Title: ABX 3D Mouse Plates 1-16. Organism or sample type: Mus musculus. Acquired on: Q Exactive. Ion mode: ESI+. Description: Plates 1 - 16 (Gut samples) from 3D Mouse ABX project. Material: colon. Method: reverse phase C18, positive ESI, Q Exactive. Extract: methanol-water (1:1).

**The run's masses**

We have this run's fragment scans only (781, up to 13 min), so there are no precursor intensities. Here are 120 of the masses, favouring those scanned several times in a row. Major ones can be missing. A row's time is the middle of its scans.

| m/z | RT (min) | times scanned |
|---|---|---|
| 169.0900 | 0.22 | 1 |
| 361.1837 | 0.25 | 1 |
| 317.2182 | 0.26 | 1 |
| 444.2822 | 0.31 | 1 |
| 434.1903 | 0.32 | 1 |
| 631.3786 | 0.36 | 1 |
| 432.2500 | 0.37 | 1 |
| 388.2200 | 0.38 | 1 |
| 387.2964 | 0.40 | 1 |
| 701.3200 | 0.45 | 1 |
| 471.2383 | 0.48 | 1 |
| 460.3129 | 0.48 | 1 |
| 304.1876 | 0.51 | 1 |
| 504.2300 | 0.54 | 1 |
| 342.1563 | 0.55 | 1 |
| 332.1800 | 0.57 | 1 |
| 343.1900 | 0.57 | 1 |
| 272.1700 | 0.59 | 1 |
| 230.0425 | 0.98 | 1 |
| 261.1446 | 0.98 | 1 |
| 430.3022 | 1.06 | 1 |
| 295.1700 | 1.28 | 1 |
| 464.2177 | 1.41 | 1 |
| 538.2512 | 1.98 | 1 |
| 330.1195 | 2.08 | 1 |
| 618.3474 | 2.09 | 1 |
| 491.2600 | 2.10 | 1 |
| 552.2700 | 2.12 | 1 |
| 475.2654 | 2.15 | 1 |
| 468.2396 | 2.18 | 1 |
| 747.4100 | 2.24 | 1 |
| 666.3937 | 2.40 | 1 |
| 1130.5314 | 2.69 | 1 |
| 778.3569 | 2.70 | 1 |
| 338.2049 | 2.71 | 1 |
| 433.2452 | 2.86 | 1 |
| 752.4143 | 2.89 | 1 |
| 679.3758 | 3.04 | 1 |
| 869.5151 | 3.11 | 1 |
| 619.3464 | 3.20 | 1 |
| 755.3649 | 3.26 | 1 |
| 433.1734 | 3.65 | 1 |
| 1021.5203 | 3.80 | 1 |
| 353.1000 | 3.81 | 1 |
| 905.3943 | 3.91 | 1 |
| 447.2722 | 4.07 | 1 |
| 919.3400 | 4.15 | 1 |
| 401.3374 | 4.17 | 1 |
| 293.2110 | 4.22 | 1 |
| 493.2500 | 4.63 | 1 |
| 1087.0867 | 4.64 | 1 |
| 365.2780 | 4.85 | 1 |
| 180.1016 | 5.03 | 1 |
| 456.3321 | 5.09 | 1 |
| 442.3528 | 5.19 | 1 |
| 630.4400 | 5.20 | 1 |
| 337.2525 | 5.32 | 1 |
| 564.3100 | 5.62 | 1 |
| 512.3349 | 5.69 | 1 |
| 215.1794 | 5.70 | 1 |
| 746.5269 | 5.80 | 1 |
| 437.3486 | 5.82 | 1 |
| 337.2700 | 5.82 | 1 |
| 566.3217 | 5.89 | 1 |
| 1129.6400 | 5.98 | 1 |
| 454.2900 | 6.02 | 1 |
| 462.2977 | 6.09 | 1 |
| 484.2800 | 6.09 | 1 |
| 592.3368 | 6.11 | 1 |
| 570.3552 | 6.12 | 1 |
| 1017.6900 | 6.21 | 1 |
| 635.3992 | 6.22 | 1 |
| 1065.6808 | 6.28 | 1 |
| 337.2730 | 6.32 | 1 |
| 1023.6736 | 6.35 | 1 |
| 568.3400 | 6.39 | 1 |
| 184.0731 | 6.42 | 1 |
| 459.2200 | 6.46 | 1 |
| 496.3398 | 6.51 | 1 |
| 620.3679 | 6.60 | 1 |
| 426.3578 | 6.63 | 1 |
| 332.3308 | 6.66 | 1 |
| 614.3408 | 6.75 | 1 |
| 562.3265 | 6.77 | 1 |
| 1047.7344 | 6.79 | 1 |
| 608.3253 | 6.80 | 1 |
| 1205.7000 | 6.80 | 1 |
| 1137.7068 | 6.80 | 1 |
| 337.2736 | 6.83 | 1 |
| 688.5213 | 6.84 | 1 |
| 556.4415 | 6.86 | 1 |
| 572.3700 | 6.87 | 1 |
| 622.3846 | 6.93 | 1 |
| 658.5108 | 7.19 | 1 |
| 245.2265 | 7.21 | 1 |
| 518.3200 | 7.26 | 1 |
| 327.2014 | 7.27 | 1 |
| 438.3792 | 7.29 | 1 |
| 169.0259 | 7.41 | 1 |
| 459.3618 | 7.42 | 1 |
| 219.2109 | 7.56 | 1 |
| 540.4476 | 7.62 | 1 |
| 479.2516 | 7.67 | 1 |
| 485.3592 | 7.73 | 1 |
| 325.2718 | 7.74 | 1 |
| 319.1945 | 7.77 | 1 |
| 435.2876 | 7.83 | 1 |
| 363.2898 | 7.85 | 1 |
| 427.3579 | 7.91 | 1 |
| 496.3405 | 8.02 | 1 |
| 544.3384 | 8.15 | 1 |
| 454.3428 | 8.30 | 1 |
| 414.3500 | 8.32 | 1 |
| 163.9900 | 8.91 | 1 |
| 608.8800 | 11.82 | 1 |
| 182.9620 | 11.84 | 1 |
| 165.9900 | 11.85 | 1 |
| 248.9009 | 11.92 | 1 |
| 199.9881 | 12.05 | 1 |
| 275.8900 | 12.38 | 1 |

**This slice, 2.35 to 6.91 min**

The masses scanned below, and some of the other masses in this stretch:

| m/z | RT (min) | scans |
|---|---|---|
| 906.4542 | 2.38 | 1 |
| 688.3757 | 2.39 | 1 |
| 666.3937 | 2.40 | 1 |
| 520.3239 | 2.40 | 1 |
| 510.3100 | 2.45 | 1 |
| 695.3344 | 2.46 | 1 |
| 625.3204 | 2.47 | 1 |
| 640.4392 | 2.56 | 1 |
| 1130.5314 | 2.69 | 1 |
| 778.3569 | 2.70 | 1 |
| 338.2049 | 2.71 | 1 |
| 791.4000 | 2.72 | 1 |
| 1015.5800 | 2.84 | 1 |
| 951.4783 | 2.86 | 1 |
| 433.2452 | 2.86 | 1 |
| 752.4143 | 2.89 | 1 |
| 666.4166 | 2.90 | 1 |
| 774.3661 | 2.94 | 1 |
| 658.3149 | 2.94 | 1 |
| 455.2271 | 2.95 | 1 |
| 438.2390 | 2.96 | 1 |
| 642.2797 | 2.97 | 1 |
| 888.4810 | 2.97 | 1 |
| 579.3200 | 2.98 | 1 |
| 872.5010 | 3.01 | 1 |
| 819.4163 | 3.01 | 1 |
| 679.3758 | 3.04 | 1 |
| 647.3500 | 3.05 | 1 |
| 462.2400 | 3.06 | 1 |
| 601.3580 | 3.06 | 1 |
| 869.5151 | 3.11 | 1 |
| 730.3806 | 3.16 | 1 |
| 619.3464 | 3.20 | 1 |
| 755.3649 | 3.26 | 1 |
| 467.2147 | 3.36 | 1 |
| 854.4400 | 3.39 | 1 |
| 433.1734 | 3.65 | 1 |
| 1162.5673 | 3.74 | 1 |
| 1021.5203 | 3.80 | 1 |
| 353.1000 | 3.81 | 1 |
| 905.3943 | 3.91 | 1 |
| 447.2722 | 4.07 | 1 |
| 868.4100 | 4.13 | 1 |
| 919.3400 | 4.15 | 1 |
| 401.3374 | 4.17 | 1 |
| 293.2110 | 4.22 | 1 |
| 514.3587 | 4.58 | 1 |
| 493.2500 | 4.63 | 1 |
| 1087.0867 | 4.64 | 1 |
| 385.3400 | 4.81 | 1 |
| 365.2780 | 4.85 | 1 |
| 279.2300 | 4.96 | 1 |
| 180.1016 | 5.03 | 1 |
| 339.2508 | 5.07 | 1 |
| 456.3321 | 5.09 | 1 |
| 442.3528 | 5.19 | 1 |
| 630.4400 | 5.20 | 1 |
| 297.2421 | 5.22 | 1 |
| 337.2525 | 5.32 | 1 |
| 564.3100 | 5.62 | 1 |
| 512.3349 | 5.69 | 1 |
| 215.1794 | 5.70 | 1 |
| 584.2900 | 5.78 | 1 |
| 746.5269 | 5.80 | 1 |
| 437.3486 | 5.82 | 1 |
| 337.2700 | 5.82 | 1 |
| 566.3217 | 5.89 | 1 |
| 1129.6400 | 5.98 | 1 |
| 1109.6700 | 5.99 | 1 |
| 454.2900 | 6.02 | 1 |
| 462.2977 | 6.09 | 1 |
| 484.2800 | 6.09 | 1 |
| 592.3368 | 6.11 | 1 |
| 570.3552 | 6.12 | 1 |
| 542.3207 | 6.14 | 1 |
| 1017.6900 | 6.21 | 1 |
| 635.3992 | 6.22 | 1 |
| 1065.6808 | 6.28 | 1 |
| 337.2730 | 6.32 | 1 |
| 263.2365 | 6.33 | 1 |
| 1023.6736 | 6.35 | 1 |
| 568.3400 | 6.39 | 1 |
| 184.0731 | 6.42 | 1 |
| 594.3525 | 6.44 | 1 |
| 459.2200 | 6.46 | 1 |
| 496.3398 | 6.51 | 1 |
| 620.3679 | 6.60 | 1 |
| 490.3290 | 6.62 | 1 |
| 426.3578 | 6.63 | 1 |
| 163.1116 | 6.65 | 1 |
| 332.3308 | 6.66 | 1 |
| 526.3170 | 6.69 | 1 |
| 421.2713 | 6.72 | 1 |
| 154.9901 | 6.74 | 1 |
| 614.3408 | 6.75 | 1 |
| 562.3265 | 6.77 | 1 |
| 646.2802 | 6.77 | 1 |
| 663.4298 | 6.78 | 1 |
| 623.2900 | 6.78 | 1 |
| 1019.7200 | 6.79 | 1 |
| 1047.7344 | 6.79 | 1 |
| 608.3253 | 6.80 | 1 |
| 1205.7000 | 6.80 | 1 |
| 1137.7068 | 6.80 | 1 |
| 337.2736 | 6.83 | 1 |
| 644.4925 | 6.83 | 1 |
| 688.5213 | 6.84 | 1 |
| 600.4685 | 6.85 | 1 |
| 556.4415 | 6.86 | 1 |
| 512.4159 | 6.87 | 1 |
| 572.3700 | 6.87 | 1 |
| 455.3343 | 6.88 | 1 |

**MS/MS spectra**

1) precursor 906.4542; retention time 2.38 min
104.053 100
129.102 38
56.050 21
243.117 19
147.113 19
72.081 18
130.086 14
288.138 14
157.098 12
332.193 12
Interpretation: Fragments with one fitting formula: 157.098 C7H13N2O2+, 147.113 C6H15N2O2+, 130.086 C6H12NO2+, 129.102 C6H13N2O+, 72.081 C4H10N+, 56.050 C3H6N+.

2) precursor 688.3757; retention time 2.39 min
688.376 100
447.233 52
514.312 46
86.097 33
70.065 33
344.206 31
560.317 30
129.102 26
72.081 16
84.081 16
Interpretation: Likely formula C30H51N9O8 ([M+Na]+, ion C30H51N9NaO8+).
Assigned peaks: m/z 70.065 C4H8N+; m/z 72.081 C4H10N+; m/z 84.081 C5H10N+; m/z 86.097 C5H12N+; m/z 129.102 C6H13N2O+; m/z 688.376 precursor

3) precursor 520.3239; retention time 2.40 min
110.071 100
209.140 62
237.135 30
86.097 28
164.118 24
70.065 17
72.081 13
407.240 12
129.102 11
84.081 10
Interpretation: Likely formula C25H41N7O5 ([M+H]+, ion C25H42N7O5+). Likely class: Carboxylic acids and derivatives.
Assigned peaks: m/z 70.065 C4H8N+; m/z 72.081 C4H10N+; m/z 84.081 C5H10N+; m/z 86.097 C5H12N+; m/z 110.071 C5H8N3+; m/z 129.102 C6H13N2O+; m/z 164.118 C9H14N3+; m/z 209.140 C10H17N4O+; m/z 237.135 C11H17N4O2+; m/z 407.240 C19H31N6O4+

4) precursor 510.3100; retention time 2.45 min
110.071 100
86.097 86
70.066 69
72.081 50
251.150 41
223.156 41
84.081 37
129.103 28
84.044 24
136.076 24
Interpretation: Fragments with one fitting formula: 136.076 C8H10NO+, 129.103 C6H13N2O+, 110.071 C5H8N3+, 86.097 C5H12N+, 84.081 C5H10N+, 84.044 C4H6NO+, 72.081 C4H10N+, 70.066 C4H8N+.

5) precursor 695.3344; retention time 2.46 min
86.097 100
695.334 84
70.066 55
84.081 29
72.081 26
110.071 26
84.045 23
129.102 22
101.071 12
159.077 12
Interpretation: Tentative composition C28H48N8NaO11+. This ion alone may not settle the call.
Assigned peaks: m/z 70.066 C4H8N+; m/z 72.081 C4H10N+; m/z 84.045 C4H6NO+; m/z 84.081 C5H10N+; m/z 86.097 C5H12N+; m/z 101.071 C4H9N2O+; m/z 110.071 C5H8N3+; m/z 129.102 C6H13N2O+; m/z 159.077 C6H11N2O3+; m/z 695.334 precursor

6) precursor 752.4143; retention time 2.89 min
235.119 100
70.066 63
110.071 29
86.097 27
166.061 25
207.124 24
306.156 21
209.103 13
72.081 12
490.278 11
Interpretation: Fragments with one fitting formula: 110.071 C5H8N3+, 86.097 C5H12N+, 72.081 C4H10N+, 70.066 C4H8N+.

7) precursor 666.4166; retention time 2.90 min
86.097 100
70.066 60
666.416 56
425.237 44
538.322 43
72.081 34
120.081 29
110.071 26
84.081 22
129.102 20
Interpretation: Likely formula C30H57N7O8 ([M+Na]+, ion C30H57N7NaO8+). Likely class: Carboxylic acids and derivatives. This ion alone may not settle the call.
Assigned peaks: m/z 70.066 C4H8N+; m/z 72.081 C4H10N+; m/z 84.081 C5H10N+; m/z 86.097 C5H12N+; m/z 110.071 C5H8N3+; m/z 120.081 C8H10N+; m/z 129.102 C6H13N2O+; m/z 666.416 precursor

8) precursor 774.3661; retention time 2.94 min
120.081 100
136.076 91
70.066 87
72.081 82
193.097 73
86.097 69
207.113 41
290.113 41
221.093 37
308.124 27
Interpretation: Tentative composition C36H52N7O12+.
Assigned peaks: m/z 70.066 C4H8N+; m/z 72.081 C4H10N+; m/z 86.097 C5H12N+; m/z 120.081 C8H10N+; m/z 136.076 C8H10NO+; m/z 193.097 C10H13N2O2+; m/z 207.113 C11H15N2O2+; m/z 221.093 C11H13N2O3+; m/z 290.113 C14H16N3O4+; m/z 308.124 C14H18N3O5+

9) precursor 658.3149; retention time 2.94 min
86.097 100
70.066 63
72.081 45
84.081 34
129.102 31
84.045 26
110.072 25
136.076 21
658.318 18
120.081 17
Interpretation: Formula candidates: C25H48N5O15+ 0.31. Fragments with one fitting formula: 136.076 C8H10NO+, 129.102 C6H13N2O+, 120.081 C8H10N+, 110.072 C5H8N3+, 86.097 C5H12N+, 84.081 C5H10N+, 84.045 C4H6NO+, 72.081 C4H10N+, 70.066 C4H8N+.

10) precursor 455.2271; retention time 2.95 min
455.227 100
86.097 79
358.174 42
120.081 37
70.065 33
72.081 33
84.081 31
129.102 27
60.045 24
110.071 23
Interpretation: Likely formula C22H32N4O5 ([M+Na]+, ion C22H32N4NaO5+).
Assigned peaks: m/z 60.045 C2H6NO+; m/z 70.065 C4H8N+; m/z 72.081 C4H10N+; m/z 84.081 C5H10N+; m/z 86.097 C5H12N+; m/z 110.071 C5H8N3+; m/z 120.081 C8H10N+; m/z 129.102 C6H13N2O+; m/z 358.174 C17H25N3NaO4+; m/z 455.227 precursor

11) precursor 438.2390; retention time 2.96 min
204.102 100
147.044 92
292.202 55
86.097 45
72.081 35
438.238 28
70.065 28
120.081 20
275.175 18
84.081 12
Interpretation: Tentatively Dicoumaroyl Spermidine, O=C(C=Cc1ccc(O)cc1)NCCCCNCCCNC(=O)C=Cc1ccc(O)cc1 (C25H31N3O4, [M+H]+).
Candidates for C25H31N3O4 [M+H]+, with the chance of each: Dicoumaroyl Spermidine, O=C(C=Cc1ccc(O)cc1)NCCCCNCCCNC(=O)C=Cc1ccc(O)cc1, p=50%; O=C1CC(c2ccc(O)cc2)NCCCN(C(=O)C=Cc2ccc(O)cc2)CCCCN1, p=9%; O=C1CC(c2ccc(O)cc2)NCCCCN(C(=O)C=Cc2ccc(O)cc2)CCCN1 (in silico), p=3%; other, p=38%
Assigned peaks: m/z 70.065 C4H8N+; m/z 72.081 C4H10N+; m/z 84.081 C5H10N+; m/z 86.097 C5H12N+; m/z 120.081 C8H10N+; m/z 147.044 C9H7O2+; m/z 204.102 C12H14NO2+; m/z 275.175 C16H23N2O2+; m/z 292.202 C16H26N3O2+; m/z 438.238 precursor

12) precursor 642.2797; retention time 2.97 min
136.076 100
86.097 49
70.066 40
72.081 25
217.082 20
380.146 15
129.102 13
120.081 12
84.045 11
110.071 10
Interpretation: Likely formula C28H43N5O10S ([M+H]+, ion C28H44N5O10S+). Likely class: Polypeptides.
Assigned peaks: m/z 70.066 C4H8N+; m/z 72.081 C4H10N+; m/z 84.045 C4H6NO+; m/z 86.097 C5H12N+; m/z 110.071 C5H8N3+; m/z 120.081 C8H10N+; m/z 129.102 C6H13N2O+; m/z 136.076 C8H10NO+; m/z 217.082 C8H13N2O5+

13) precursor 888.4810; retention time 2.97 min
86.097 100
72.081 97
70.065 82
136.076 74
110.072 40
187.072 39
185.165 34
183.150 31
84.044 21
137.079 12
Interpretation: Fragments with one fitting formula: 136.076 C8H10NO+, 86.097 C5H12N+, 84.044 C4H6NO+, 72.081 C4H10N+, 70.065 C4H8N+.

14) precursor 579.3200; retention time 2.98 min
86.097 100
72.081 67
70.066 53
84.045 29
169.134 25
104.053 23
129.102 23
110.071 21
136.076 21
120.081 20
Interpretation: Fragments with one fitting formula: 169.134 C9H17N2O+, 136.076 C8H10NO+, 129.102 C6H13N2O+, 120.081 C8H10N+, 110.071 C5H8N3+, 86.097 C5H12N+, 84.045 C4H6NO+, 72.081 C4H10N+, 70.066 C4H8N+.

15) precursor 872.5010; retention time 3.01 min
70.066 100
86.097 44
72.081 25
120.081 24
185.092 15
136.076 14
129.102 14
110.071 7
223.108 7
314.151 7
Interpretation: Fragments with one fitting formula: 136.076 C8H10NO+, 129.102 C6H13N2O+, 120.081 C8H10N+, 110.071 C5H8N3+, 86.097 C5H12N+, 72.081 C4H10N+, 70.066 C4H8N+.

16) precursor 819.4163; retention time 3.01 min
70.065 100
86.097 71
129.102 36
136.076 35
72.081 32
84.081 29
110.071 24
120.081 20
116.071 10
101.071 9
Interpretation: Fragments with one fitting formula: 136.076 C8H10NO+, 129.102 C6H13N2O+, 120.081 C8H10N+, 116.071 C5H10NO2+, 110.071 C5H8N3+, 101.071 C4H9N2O+, 86.097 C5H12N+, 84.081 C5H10N+, 72.081 C4H10N+, 70.065 C4H8N+.

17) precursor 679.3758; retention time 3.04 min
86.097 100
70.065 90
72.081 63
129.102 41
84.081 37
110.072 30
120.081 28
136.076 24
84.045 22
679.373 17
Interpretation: Formula candidates: C30H55N4O13+ 0.21. Fragments with one fitting formula: 136.076 C8H10NO+, 129.102 C6H13N2O+, 120.081 C8H10N+, 110.072 C5H8N3+, 86.097 C5H12N+, 84.081 C5H10N+, 84.045 C4H6NO+, 72.081 C4H10N+, 70.065 C4H8N+.

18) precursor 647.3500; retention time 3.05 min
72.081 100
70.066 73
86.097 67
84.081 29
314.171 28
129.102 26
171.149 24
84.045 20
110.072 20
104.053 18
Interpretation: Formula candidates: C29H51N4O12+ 0.10. Fragments with one fitting formula: 171.149 C9H19N2O+, 129.102 C6H13N2O+, 110.072 C5H8N3+, 86.097 C5H12N+, 84.081 C5H10N+, 84.045 C4H6NO+, 72.081 C4H10N+, 70.066 C4H8N+.

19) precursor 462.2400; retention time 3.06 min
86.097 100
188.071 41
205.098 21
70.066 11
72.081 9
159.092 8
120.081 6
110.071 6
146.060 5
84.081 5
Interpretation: Fragments with one fitting formula: 159.092 C10H11N2+, 120.081 C8H10N+, 110.071 C5H8N3+, 86.097 C5H12N+, 72.081 C4H10N+, 70.066 C4H8N+.

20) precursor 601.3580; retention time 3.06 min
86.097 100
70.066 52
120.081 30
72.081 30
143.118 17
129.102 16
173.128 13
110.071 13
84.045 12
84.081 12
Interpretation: Fragments with one fitting formula: 143.118 C7H15N2O+, 129.102 C6H13N2O+, 120.081 C8H10N+, 110.071 C5H8N3+, 86.097 C5H12N+, 84.081 C5H10N+, 84.045 C4H6NO+, 72.081 C4H10N+, 70.066 C4H8N+.

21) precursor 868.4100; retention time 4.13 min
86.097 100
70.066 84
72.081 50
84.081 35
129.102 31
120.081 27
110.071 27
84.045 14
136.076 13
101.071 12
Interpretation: Fragments with one fitting formula: 136.076 C8H10NO+, 129.102 C6H13N2O+, 120.081 C8H10N+, 110.071 C5H8N3+, 101.071 C4H9N2O+, 86.097 C5H12N+, 84.081 C5H10N+, 84.045 C4H6NO+, 72.081 C4H10N+, 70.066 C4H8N+.

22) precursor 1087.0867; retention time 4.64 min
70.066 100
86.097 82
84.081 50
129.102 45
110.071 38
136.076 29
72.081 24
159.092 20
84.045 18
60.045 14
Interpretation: Fragments with one fitting formula: 159.092 C10H11N2+, 136.076 C8H10NO+, 129.102 C6H13N2O+, 110.071 C5H8N3+, 86.097 C5H12N+, 84.081 C5H10N+, 84.045 C4H6NO+, 72.081 C4H10N+, 70.066 C4H8N+, 60.045 C2H6NO+.

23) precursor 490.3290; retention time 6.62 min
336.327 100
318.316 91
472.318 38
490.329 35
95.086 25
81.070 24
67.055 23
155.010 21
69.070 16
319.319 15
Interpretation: A weak lead: LPE O-20:3, C25H48NO6P, [M+H]+.
Assigned peaks: m/z 67.055 C5H7+; m/z 69.070 C5H9+; m/z 81.070 C6H9+; m/z 95.086 C7H11+; m/z 155.010 C3H8O5P+; m/z 318.316 C22H40N+; m/z 336.327 C22H42NO+; m/z 472.318 C25H47NO5P+; m/z 490.329 precursor

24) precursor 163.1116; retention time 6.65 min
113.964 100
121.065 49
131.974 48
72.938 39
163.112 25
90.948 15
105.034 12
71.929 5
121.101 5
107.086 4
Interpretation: Tentative composition C11H15O+. Some main peaks are unassigned, so the spectrum may be mixed.

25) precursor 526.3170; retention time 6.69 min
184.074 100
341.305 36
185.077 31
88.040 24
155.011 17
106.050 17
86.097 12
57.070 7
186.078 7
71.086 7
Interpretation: Fragments with one fitting formula: 106.050 C3H8NO3+, 88.040 C3H6NO2+, 86.097 C5H12N+, 71.086 C5H11+, 57.070 C4H9+.

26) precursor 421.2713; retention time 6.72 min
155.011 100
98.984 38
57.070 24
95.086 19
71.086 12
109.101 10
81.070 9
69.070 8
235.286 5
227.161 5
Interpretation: Tentative composition C21H42O6P+.
Candidates for C21H41O6P [M+H]+, with the chance of each: CPA(18:0/0:0), CCCCCCCCCCCCCCCCCC(=O)OCC1COP(=O)(O)O1, p=41%; other, p=59%
Assigned peaks: m/z 57.070 C4H9+; m/z 69.070 C5H9+; m/z 71.086 C5H11+; m/z 81.070 C6H9+; m/z 95.086 C7H11+; m/z 98.984 H4O4P+; m/z 109.101 C8H13+; m/z 155.011 C3H8O5P+

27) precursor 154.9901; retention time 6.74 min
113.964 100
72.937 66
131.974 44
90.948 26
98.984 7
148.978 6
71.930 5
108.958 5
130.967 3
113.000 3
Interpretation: Likely inorganic or metal-containing ion.

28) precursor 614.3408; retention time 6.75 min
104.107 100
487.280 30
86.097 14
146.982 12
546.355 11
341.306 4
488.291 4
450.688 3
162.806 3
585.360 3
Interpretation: Fragments with one fitting formula: 104.107 C5H14NO+, 86.097 C5H12N+.

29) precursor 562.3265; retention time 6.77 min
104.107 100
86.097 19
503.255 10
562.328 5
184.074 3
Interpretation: A weak lead: LPC 18:0, C26H54NO7P, [M+K]+.
Assigned peaks: m/z 86.097 C5H12N+; m/z 104.107 C5H14NO+; m/z 503.255 C23H45KO7P+; m/z 562.328 precursor

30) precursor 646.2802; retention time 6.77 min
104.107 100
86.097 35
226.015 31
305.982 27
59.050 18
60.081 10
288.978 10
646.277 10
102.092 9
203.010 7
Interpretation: Fragments with one fitting formula: 104.107 C5H14NO+, 102.092 C5H12NO+, 86.097 C5H12N+, 60.081 C3H10N+, 59.050 C3H7O+.

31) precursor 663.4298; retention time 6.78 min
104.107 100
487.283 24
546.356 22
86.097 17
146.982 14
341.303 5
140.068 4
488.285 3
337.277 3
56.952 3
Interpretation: Tentative composition C31H65N2NaO9P+. This ion alone may not settle the call.
Assigned peaks: m/z 86.097 C5H12N+; m/z 104.107 C5H14NO+; m/z 140.068 C5H11NNaO2+; m/z 146.982 C2H5NaO4P+

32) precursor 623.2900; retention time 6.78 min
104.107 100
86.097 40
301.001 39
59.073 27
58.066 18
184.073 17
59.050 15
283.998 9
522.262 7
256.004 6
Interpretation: Fragments with one fitting formula: 104.107 C5H14NO+, 86.097 C5H12N+, 59.050 C3H7O+, 58.066 C3H8N+.

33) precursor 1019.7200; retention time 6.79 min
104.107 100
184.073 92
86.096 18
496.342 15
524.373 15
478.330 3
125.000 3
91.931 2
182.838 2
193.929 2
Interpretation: Fragments with one fitting formula: 104.107 C5H14NO+, 86.096 C5H12N+.

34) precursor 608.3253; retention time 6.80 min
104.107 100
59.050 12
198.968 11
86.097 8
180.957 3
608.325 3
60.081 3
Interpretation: Fragments with one fitting formula: 104.107 C5H14NO+, 86.097 C5H12N+, 59.050 C3H7O+.

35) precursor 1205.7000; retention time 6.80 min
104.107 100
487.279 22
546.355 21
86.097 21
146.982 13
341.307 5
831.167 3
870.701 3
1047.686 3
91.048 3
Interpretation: Fragments with one fitting formula: 104.107 C5H14NO+, 86.097 C5H12N+.

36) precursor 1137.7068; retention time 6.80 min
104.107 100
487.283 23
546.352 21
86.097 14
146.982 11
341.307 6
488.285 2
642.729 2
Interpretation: Fragments with one fitting formula: 104.107 C5H14NO+, 86.097 C5H12N+.

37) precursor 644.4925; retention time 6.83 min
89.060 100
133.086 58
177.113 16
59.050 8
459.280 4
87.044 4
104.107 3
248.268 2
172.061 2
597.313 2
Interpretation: Likely formula C32H66O11 ([M+NH4]+, ion C32H70NO11+). Likely class: Organooxygen compounds.
Candidates for C32H66O11 [M+NH4]+, with the chance of each: CCCCCCCCCCCCOCCOCCOCCOCCOCCOCCOCCOCCOCCOCCO, p=37%; CC(C)CC(C)CC(CC(C)C)OCCOCCOCCOCCOCCOCCOCCOCCOCCOCCO, p=6%; CCCCCCCCCCC(C)OCCOCCOCCOCCOCCOCCOCCOCCOCCOCCO (in silico), p=4%; other, p=53%
Assigned peaks: m/z 59.050 C3H7O+; m/z 89.060 C4H9O2+; m/z 133.086 C6H13O3+; m/z 177.113 C8H17O4+; m/z 459.280 C20H43O11+

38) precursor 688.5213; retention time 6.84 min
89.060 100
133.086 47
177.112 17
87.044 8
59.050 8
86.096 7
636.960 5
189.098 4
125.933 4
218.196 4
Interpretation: Tentatively CCCCCCCCCCCCOCCOCCOCCOCCOCCOCCOCCOCCOCCOCCOCCO or a related isomer (C34H70O12, [M+NH4]+). Likely class: Organooxygen compounds.
Assigned peaks: m/z 59.050 C3H7O+; m/z 87.044 C4H7O2+; m/z 89.060 C4H9O2+; m/z 133.086 C6H13O3+; m/z 177.112 C8H17O4+

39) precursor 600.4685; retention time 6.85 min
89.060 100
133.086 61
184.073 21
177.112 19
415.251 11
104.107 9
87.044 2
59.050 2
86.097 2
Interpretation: [M+NH4]+ of C30H62O10; probably Polidocanol, CCCCCCCCCCCCOCCOCCOCCOCCOCCOCCOCCOCCOCCO or a near isomer. Likely class: Organooxygen compounds.
Assigned peaks: m/z 89.060 C4H9O2+; m/z 133.086 C6H13O3+; m/z 177.112 C8H17O4+

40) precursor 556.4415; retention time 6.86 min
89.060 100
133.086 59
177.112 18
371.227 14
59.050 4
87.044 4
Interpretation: [M+NH4]+ of C28H58O9; probably Octaethylene glycol monododecyl ether, CCCCCCCCCCCCOCCOCCOCCOCCOCCOCCOCCOCCO or a near isomer. Likely class: Organooxygen compounds.
Assigned peaks: m/z 59.050 C3H7O+; m/z 89.060 C4H9O2+; m/z 133.086 C6H13O3+; m/z 177.112 C8H17O4+; m/z 371.227 C16H35O9+

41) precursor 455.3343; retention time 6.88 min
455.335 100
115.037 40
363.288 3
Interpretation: Likely formula C24H48O6 ([M+Na]+, ion C24H48NaO6+).
Assigned peaks: m/z 115.037 C3H8NaO3+; m/z 363.288 C21H40NaO3+; m/z 455.335 precursor

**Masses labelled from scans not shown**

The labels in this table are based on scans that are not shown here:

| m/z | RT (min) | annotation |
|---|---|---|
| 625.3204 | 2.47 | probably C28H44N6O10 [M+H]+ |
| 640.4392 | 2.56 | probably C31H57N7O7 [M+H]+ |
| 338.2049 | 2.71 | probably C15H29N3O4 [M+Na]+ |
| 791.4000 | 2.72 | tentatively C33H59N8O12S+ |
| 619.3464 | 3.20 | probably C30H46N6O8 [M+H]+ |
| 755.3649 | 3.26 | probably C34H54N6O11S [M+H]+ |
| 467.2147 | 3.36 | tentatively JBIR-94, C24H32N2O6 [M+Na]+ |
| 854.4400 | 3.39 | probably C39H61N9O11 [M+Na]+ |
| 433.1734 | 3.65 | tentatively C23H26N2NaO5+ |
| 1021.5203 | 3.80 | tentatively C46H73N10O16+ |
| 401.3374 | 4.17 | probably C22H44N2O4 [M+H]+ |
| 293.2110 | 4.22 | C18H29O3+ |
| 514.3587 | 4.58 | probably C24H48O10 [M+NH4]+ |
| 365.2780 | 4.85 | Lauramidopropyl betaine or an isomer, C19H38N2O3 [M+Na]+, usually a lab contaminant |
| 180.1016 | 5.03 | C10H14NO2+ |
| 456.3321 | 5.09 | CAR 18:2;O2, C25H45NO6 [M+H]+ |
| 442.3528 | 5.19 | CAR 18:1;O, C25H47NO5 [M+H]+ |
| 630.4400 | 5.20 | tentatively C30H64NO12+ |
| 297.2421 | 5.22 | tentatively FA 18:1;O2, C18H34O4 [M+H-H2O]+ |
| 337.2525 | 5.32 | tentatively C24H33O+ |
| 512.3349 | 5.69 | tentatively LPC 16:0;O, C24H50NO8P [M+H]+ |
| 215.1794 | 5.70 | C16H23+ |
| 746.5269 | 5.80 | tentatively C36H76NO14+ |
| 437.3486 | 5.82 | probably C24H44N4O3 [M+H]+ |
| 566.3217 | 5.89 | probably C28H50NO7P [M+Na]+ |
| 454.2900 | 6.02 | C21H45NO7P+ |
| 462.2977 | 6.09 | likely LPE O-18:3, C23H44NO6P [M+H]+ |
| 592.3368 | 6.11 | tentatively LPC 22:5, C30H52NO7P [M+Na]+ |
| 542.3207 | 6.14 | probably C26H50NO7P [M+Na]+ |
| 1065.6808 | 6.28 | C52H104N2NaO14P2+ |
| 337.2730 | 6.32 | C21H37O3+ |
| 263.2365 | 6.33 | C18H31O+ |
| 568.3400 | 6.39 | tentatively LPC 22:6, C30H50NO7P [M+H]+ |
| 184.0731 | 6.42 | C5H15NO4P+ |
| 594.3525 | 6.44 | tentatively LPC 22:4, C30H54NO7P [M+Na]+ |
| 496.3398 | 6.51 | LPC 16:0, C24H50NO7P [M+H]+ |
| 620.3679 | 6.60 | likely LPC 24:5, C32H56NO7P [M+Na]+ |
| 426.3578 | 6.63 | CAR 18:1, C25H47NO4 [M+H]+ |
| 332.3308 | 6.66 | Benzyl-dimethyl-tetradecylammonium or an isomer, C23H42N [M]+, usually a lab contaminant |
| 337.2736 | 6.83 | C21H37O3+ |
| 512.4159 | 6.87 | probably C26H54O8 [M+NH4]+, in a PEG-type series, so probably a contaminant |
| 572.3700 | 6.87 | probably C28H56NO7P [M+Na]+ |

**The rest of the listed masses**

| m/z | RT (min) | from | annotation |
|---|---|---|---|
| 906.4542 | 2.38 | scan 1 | unlabelled |
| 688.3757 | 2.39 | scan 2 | probably C30H51N9O8 [M+Na]+ |
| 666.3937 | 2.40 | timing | probably [M+H]+ of the molecule that gives 688.3757 (C30H51N9O8) |
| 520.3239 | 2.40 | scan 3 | probably C25H41N7O5 [M+H]+ |
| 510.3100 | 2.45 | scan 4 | unlabelled |
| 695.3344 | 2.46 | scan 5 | tentatively C28H48N8NaO11+ |
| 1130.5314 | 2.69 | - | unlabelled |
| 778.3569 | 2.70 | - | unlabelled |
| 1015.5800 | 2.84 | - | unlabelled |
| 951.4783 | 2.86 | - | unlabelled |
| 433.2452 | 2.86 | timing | probably [M+H]+ of the molecule that gives 455.2271 (C22H32N4O5) |
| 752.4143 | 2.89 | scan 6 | unlabelled |
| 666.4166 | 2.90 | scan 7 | probably C30H57N7O8 [M+Na]+ |
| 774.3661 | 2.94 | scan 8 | tentatively C36H52N7O12+ |
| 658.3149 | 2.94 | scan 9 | unlabelled |
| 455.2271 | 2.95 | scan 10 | probably C22H32N4O5 [M+Na]+ |
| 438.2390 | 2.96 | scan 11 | tentatively Dicoumaroyl Spermidine, C25H31N3O4 [M+H]+ |
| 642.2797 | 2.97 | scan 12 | probably C28H43N5O10S [M+H]+ |
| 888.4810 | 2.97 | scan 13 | unlabelled |
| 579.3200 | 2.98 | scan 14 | unlabelled |
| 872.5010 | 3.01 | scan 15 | unlabelled |
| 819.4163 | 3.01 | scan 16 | unlabelled |
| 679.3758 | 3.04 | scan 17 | unlabelled |
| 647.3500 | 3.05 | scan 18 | unlabelled |
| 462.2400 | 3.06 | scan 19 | unlabelled |
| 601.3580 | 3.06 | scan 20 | unlabelled |
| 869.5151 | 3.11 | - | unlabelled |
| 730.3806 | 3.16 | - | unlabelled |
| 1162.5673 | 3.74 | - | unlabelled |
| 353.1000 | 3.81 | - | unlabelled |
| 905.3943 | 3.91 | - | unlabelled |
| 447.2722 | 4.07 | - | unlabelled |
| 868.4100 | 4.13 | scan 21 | unlabelled |
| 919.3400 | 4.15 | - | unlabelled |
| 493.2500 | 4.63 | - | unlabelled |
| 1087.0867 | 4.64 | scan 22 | unlabelled |
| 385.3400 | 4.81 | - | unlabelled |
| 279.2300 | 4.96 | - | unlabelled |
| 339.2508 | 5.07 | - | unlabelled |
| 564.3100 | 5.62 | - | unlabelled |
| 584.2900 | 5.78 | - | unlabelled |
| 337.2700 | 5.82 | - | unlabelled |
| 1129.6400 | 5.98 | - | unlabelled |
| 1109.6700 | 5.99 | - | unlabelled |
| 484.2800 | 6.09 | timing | probably [M+Na]+ of the molecule that gives 462.2977 (likely LPE O-18:3) |
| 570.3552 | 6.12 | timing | probably [M+H]+ of the molecule that gives 592.3368 (tentatively LPC 22:5) |
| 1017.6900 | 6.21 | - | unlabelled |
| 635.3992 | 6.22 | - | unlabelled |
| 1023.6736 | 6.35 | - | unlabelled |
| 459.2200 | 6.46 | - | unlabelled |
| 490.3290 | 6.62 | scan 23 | tentatively LPE O-20:3, C25H48NO6P [M+H]+ |
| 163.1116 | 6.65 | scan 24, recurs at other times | tentatively C11H15O+ (the spectrum may be mixed) (perhaps background, or a peak's tail) |
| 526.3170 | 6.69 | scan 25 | unlabelled |
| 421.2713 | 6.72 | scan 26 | tentatively C21H42O6P+ |
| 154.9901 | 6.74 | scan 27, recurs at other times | probably an inorganic or metal-containing ion (perhaps background, or a peak's tail) |
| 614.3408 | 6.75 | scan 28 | unlabelled |
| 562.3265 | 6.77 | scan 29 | tentatively LPC 18:0, C26H54NO7P [M+K]+ |
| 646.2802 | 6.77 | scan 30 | unlabelled |
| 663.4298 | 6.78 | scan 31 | tentatively C31H65N2NaO9P+ |
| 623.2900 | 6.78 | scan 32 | unlabelled |
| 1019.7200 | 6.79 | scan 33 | unlabelled |
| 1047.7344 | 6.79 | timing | probably [2M+H]+ of the molecule that gives 562.3265 (tentatively LPC 18:0) |
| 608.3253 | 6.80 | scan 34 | unlabelled |
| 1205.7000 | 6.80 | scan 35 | unlabelled |
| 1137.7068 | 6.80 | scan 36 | unlabelled |
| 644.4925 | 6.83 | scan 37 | probably C32H66O11 [M+NH4]+, in a PEG-type series, so probably a contaminant |
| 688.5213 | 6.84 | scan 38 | tentatively CCCCCCCCCCCCOCCOCCOCCOCCOCCOCCOCCOCCOCCOCCOCCO or an isomer, C34H70O12 [M+NH4]+, usually a lab contaminant |
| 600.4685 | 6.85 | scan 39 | likely Polidocanol or an isomer, C30H62O10 [M+NH4]+, usually a lab contaminant |
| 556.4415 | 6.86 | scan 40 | likely Octaethylene glycol monododecyl ether or an isomer, C28H58O9 [M+NH4]+, usually a lab contaminant |
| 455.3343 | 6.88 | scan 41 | probably C24H48O6 [M+Na]+ |

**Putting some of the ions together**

- At 2.39 min, 2 masses probably come from one molecule, C30H51N9O8: 688.3757 [M+Na]+ and 666.3937 [M+H]+.
- At 2.95 min, 2 masses probably come from one molecule, C22H32N4O5: 455.2271 [M+Na]+ and 433.2452 [M+H]+.
- At 6.09 min, 2 masses probably come from one molecule, likely LPE O-18:3 (C23H44NO6P): 462.2977 [M+H]+ and 484.2800 [M+Na]+.
- At 6.11 min, 2 masses probably come from one molecule, tentatively LPC 22:5 (C30H52NO7P): 592.3368 [M+Na]+ and 570.3552 [M+H]+.
- At 6.77 min, 2 masses probably come from one molecule, tentatively LPC 18:0 (C26H54NO7P): 562.3265 [M+K]+ and 1047.7344 [2M+H]+.